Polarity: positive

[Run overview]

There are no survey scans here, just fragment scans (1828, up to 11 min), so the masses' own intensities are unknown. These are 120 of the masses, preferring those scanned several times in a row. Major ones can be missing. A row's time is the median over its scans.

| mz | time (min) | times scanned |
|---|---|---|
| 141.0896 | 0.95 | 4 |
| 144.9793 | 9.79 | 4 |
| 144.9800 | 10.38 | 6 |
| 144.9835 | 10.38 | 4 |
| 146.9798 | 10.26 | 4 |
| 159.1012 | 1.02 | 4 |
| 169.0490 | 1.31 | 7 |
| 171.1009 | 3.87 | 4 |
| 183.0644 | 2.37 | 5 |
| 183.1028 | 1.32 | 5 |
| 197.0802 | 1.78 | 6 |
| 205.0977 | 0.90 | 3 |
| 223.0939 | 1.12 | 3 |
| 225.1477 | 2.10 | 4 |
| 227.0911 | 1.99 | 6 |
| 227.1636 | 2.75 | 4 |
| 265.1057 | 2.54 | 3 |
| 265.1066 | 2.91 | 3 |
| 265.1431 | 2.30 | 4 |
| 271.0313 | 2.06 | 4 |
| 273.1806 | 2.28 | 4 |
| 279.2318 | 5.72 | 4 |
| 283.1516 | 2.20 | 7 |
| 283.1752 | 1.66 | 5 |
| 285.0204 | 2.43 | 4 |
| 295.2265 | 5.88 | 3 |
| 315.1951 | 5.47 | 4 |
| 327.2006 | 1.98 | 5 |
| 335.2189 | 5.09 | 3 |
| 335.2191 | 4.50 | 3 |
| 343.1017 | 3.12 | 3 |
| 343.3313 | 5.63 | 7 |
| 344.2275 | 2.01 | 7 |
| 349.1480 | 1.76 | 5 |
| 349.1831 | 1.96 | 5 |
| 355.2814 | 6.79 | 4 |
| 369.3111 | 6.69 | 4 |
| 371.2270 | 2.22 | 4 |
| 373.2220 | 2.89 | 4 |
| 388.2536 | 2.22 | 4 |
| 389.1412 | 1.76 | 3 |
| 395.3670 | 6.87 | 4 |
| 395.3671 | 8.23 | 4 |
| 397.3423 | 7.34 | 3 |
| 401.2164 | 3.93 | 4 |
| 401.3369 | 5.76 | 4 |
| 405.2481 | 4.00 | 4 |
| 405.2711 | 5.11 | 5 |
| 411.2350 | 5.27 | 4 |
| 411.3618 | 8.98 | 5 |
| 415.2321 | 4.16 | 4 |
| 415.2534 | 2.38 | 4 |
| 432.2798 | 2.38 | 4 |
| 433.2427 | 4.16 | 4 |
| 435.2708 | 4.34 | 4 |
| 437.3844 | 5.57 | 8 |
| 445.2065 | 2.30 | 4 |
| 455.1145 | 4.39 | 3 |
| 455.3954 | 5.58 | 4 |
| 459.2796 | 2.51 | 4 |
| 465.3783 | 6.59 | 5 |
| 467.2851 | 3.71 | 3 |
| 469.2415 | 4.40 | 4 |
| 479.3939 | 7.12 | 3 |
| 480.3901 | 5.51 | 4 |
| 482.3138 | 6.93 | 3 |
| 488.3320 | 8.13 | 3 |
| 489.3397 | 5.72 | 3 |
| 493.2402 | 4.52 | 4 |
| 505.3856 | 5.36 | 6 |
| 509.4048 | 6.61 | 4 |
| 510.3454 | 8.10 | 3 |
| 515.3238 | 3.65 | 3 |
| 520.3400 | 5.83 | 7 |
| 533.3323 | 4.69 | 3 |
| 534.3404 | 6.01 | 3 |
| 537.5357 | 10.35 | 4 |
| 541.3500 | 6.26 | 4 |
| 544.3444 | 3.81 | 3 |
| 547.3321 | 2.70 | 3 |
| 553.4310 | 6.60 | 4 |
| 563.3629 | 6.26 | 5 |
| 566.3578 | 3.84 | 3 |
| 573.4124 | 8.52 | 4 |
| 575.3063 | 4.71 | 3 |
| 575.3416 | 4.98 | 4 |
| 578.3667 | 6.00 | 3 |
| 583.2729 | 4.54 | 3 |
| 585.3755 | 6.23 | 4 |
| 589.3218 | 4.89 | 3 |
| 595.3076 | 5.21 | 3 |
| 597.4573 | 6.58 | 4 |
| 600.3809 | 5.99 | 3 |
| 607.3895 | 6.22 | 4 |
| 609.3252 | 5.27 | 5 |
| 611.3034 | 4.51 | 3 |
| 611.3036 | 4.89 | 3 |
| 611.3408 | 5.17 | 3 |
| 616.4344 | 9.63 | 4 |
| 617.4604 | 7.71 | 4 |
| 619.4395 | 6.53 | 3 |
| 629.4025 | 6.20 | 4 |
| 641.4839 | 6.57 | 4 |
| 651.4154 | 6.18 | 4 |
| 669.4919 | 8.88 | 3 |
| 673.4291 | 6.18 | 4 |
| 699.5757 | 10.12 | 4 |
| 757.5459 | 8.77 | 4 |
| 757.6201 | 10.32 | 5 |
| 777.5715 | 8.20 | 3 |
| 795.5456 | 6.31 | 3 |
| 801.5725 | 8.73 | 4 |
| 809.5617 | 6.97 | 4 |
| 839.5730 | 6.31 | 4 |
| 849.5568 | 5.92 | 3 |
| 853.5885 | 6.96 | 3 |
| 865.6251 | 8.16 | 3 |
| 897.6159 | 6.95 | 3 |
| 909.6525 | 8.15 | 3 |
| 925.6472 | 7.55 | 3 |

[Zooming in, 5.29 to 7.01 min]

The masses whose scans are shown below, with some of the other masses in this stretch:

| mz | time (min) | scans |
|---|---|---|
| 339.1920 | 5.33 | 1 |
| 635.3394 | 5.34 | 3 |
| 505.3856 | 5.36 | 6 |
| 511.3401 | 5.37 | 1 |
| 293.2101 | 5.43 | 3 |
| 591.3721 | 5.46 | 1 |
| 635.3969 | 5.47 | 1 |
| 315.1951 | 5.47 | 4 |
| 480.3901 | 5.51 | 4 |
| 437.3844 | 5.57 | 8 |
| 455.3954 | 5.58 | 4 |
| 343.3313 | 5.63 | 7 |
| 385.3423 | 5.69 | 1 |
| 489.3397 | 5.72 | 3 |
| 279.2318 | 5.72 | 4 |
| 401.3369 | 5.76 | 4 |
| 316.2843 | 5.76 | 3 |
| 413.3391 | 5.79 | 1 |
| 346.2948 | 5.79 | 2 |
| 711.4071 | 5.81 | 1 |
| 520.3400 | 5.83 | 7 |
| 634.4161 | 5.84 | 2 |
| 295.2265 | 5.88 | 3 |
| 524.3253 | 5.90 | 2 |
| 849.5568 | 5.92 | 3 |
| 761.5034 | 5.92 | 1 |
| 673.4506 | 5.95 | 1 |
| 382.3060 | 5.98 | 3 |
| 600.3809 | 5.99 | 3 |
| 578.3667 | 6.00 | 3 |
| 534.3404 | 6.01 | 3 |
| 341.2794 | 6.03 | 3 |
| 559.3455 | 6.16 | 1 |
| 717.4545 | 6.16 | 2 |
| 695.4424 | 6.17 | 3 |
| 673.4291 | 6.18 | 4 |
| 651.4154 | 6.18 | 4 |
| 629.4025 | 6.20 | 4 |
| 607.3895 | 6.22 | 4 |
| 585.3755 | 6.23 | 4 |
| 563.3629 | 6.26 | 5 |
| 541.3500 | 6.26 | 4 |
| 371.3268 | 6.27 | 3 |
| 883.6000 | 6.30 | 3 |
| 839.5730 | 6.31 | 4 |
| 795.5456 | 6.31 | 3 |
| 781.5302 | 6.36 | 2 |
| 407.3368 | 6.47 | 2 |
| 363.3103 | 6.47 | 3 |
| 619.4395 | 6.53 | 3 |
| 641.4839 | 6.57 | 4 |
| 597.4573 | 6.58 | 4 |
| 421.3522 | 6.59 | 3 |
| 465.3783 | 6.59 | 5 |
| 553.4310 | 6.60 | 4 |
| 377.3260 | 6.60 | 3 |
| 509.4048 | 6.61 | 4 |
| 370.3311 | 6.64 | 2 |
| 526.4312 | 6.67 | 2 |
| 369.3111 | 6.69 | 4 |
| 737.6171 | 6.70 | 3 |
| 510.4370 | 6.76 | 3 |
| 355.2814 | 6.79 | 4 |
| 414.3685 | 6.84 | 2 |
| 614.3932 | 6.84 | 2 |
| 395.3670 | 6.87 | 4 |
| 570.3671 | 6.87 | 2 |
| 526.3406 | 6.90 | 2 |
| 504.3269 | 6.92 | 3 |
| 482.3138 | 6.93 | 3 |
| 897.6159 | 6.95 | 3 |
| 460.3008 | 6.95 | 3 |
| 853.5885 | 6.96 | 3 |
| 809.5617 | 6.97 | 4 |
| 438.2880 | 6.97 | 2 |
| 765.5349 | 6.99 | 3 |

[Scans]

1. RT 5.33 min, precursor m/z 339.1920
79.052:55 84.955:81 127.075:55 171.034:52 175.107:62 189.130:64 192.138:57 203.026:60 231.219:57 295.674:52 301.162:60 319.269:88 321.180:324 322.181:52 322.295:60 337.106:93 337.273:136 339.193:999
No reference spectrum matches. No formula scored well. Neutral losses: H2O to 321.180. By mass alone: 127.075 C7H11O2+.

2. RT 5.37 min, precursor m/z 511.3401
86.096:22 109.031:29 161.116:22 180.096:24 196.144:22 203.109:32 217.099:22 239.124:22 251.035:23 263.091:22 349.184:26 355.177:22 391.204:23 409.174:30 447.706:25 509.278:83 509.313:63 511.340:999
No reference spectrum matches. No formula scored well. By mass alone: 161.116 C8H17O3+, 86.096 C5H12N+.

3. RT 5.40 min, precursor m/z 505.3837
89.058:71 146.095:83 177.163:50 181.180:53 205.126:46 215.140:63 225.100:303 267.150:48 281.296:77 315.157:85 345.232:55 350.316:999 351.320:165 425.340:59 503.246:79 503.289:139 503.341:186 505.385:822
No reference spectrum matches. No formula scored well. By mass alone: 146.095 C10H12N+, 89.058 C4H9O2+.

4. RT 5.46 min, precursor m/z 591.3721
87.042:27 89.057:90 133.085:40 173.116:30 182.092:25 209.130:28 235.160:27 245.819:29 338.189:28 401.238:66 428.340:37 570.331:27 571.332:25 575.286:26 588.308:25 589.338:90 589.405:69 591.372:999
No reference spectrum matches. No formula scored well. By mass alone: 173.116 C9H17O3+.

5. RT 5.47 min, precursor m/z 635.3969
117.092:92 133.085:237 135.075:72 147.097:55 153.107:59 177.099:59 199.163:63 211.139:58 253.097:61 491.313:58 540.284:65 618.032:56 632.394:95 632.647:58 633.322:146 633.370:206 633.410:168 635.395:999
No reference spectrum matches. No formula scored well.

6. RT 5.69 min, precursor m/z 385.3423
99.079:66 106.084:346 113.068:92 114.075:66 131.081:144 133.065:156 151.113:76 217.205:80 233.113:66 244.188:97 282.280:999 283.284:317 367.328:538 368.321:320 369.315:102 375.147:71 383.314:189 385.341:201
Ion formula probably C22H45N2O3+.

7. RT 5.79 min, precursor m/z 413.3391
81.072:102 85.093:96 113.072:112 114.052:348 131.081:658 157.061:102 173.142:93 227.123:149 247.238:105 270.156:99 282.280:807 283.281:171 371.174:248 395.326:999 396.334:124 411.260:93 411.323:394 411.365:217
Ion formula probably C23H45N2O4+. A better scan would help confirm this.

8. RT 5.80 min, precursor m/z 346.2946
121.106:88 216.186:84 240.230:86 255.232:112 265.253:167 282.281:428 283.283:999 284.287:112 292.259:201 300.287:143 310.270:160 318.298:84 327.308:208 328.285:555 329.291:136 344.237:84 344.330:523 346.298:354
Ion formula probably C19H40NO4+.

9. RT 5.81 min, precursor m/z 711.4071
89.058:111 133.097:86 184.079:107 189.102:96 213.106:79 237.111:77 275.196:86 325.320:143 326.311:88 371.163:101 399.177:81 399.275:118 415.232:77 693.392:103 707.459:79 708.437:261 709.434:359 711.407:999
Ion formula probably C39H60NaO10+. This ion alone may not settle the call.

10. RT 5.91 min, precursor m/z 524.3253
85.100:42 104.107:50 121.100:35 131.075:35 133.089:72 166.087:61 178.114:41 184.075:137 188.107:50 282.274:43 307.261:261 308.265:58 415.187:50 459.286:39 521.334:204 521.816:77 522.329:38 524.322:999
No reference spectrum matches. No formula scored well. By mass alone: 121.100 C9H13+.

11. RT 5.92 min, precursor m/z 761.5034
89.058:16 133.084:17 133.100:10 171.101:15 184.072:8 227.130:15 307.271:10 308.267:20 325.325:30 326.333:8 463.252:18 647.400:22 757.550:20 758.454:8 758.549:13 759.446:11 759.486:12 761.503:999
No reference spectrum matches. No formula scored well. By mass alone: 171.101 C9H15O3+, 133.100 C10H13+.

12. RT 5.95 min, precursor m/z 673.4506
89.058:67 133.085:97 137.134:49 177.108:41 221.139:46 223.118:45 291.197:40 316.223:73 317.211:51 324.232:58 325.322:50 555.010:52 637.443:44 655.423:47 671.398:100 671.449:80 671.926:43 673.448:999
Ion formula probably C34H66NaO11+. This spectrum alone may not be enough to confirm it.

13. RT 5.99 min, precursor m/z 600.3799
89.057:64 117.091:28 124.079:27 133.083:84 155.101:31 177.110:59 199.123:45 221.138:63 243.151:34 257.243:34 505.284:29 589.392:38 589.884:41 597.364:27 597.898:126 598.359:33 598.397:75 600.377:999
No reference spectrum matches. No formula scored well. By mass alone: 117.091 C6H13O2+.

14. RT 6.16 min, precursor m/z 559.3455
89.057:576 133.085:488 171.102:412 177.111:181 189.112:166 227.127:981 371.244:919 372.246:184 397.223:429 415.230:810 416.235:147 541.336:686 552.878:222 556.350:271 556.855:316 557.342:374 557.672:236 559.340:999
Ion formula probably C29H51O10+. A better scan would help confirm this.

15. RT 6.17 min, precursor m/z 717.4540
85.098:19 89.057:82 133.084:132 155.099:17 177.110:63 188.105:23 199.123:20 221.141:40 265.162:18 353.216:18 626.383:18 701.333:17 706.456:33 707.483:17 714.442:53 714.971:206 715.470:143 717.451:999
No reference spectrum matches. No formula scored well.

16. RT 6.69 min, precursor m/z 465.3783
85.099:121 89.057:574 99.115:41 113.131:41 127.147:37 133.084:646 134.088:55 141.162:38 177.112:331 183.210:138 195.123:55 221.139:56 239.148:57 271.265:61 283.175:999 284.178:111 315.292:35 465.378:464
Composition C25H53O7+; not identified further. A better scan would help confirm this.

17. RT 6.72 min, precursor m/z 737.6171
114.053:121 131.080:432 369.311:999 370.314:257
Ion formula probably C42H81N4O6+. Estimated probability 0.87.
Peak assignments: 131.080: C5H11N2O2+

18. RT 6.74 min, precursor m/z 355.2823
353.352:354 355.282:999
Ion formula probably C21H39O4+. A better scan would help confirm this.

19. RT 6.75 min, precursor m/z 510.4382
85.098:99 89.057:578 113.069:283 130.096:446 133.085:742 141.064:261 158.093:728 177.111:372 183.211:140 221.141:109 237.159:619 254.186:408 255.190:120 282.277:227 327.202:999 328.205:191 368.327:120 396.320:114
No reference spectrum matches. No formula scored well. By mass alone: 141.064 C6H9N2O2+, 130.096 C5H12N3O+.

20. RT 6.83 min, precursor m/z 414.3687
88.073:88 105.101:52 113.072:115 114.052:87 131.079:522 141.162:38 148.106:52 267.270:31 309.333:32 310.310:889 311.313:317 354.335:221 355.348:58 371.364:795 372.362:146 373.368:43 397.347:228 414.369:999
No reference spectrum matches. No formula scored well. By mass alone: 148.106 C5H14N3O2+, 105.101 C4H13N2O+.

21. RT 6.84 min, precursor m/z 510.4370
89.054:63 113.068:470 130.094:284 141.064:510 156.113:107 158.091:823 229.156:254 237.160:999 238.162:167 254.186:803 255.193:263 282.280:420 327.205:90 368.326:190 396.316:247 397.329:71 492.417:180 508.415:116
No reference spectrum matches. No formula scored well. By mass alone: 158.091 C6H12N3O2+, 141.064 C6H9N2O2+.

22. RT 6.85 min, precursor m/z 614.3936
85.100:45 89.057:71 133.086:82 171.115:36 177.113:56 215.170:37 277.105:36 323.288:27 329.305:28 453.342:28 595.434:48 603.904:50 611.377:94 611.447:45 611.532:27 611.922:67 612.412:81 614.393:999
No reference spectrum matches. No formula scored well. By mass alone: 171.115 C13H15+.

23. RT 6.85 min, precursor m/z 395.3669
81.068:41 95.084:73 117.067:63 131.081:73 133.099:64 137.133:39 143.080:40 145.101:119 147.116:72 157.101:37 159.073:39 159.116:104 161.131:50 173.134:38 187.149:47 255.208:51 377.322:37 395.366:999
Composition C29H47+; not identified further.

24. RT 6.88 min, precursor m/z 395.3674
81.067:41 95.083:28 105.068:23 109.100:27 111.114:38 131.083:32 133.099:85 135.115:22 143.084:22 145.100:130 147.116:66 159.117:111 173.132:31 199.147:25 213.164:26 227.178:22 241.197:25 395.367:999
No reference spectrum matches. No formula scored well. By mass alone: 173.132 C13H17+, 147.116 C11H15+, 145.100 C11H13+, 109.100 C8H13+.

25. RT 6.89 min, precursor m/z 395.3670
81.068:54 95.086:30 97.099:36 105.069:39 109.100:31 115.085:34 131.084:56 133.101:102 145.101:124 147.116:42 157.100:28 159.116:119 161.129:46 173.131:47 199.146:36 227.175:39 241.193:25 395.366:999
Composition C29H47+; not identified further. A better scan would help confirm this. Estimated probability 0.93.
Peak assignments: 105.069: C8H9+; 109.100: C8H13+; 131.084: C10H11+; 133.101: C10H13+; 147.116: C11H15+; 157.100: C12H13+; 159.116: C12H15+; 173.131: C13H17+; 199.146: C15H19+; 241.193: C18H25+; 395.366: C29H47+ precursor

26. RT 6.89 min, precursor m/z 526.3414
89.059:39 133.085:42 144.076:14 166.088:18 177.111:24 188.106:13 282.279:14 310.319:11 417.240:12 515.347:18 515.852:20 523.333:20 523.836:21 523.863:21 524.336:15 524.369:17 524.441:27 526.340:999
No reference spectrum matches. No formula scored well. By mass alone: 144.076 C5H10N3O2+, 89.059 C4H9O2+.

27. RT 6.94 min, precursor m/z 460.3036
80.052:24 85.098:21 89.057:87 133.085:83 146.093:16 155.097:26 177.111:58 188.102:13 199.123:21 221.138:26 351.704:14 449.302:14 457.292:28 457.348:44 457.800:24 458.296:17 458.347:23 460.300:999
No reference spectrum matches. No formula scored well.

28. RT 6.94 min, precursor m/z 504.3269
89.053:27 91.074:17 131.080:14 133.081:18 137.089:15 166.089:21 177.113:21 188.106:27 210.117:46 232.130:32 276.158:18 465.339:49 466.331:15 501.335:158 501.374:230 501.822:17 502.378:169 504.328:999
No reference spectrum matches. No formula scored well. By mass alone: 131.080 C5H11N2O2+.

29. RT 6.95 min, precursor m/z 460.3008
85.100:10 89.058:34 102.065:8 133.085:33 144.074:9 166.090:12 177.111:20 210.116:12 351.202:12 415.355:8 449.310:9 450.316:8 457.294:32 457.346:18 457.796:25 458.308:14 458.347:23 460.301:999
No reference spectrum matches. No formula scored well. By mass alone: 102.065 C3H8N3O+.

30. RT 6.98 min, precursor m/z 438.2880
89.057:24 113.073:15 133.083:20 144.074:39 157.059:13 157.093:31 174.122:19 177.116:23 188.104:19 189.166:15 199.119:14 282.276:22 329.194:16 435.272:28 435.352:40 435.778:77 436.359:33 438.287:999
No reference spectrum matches. No formula scored well. By mass alone: 174.122 C7H16N3O2+.

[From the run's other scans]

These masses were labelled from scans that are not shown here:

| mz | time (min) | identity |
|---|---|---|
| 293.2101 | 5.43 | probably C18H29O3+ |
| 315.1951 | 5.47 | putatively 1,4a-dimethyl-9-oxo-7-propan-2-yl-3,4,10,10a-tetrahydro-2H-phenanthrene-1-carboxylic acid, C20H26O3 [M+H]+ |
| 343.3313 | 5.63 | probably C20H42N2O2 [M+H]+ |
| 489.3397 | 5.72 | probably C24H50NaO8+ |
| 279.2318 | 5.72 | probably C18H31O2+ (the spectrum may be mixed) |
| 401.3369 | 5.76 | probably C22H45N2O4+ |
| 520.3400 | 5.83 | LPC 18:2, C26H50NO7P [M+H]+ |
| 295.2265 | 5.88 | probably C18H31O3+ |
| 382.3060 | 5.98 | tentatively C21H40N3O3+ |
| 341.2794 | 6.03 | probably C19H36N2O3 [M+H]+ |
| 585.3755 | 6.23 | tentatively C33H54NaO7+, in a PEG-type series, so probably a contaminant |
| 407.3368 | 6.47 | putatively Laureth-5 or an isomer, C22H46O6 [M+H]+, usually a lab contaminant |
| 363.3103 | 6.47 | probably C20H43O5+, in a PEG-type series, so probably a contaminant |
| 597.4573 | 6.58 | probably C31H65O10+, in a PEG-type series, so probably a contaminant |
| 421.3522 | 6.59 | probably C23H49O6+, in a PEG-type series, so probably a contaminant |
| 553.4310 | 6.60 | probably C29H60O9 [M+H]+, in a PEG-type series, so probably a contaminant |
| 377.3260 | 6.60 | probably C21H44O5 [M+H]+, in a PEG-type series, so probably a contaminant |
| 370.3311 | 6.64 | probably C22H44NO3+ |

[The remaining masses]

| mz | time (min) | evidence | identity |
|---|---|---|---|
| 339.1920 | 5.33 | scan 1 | not assigned |
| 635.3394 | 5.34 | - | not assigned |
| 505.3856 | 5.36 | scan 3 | not assigned |
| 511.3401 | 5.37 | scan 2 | not assigned |
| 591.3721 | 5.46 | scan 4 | not assigned |
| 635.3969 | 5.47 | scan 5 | not assigned |
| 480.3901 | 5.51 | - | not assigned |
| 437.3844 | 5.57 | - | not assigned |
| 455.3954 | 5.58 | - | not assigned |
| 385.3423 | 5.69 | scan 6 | tentatively C22H45N2O3+ |
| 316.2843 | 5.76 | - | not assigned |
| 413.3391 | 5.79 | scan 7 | tentatively C23H45N2O4+ |
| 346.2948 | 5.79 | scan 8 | tentatively C19H40NO4+ |
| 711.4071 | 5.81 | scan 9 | tentatively C39H60NaO10+ |
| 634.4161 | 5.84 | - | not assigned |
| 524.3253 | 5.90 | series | probably a PEG-type polymer or detergent, in a series 44.026 Da apart in neutral mass |
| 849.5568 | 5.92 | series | probably a PEG-type polymer or detergent, in a series 44.026 Da apart in neutral mass |
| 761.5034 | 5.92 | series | probably a PEG-type polymer or detergent, in a series 44.026 Da apart in neutral mass |
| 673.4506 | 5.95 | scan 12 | tentatively C34H66NaO11+ |
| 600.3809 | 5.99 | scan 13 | not assigned |
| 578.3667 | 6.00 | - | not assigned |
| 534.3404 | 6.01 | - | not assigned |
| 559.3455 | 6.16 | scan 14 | tentatively C29H51O10+ |
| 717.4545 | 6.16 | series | probably a PEG-type polymer or detergent, in a series 44.026 Da apart in neutral mass |
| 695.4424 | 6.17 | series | probably a PEG-type polymer or detergent, in a series 44.026 Da apart in neutral mass |
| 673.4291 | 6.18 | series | probably a PEG-type polymer or detergent, in a series 44.026 Da apart in neutral mass |
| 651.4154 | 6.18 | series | probably a PEG-type polymer or detergent, in a series 44.026 Da apart in neutral mass |
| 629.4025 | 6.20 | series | probably a PEG-type polymer or detergent, in a series 44.026 Da apart in neutral mass |
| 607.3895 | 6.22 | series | probably a PEG-type polymer or detergent, in a series 44.026 Da apart in neutral mass |
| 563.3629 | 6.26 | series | probably a PEG-type polymer or detergent, in a series 44.026 Da apart in neutral mass |
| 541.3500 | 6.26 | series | probably a PEG-type polymer or detergent, in a series 44.026 Da apart in neutral mass |
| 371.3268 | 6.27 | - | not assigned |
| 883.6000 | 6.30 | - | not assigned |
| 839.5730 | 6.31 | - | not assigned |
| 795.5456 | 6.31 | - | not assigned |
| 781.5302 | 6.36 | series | probably a PEG-type polymer or detergent, in a series 44.026 Da apart in neutral mass |
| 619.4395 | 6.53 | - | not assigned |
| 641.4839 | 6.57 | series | probably a PEG-type polymer or detergent, in a series 44.026 Da apart in neutral mass |
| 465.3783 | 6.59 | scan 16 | probably C25H53O7+, in a PEG-type series, so probably a contaminant |
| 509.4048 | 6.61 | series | probably a PEG-type polymer or detergent, in a series 44.026 Da apart in neutral mass |
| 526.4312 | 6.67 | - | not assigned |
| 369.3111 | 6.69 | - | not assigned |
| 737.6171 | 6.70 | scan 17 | tentatively C42H81N4O6+ |
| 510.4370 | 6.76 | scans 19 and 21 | not assigned |
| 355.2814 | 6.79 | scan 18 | tentatively C21H39O4+ |
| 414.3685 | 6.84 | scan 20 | not assigned |
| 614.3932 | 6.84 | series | probably a PEG-type polymer or detergent, in a series 44.026 Da apart in neutral mass |
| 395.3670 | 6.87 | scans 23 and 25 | probably C29H47+ |
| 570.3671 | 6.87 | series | probably a PEG-type polymer or detergent, in a series 44.026 Da apart in neutral mass |
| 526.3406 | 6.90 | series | probably a PEG-type polymer or detergent, in a series 44.026 Da apart in neutral mass |
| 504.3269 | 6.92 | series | probably a PEG-type polymer or detergent, in a series 44.026 Da apart in neutral mass |
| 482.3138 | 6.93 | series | probably a PEG-type polymer or detergent, in a series 44.026 Da apart in neutral mass |
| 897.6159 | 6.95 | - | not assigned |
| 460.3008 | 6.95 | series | probably a PEG-type polymer or detergent, in a series 44.026 Da apart in neutral mass |
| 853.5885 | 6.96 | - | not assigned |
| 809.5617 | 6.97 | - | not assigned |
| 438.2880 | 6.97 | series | probably a PEG-type polymer or detergent, in a series 44.026 Da apart in neutral mass |
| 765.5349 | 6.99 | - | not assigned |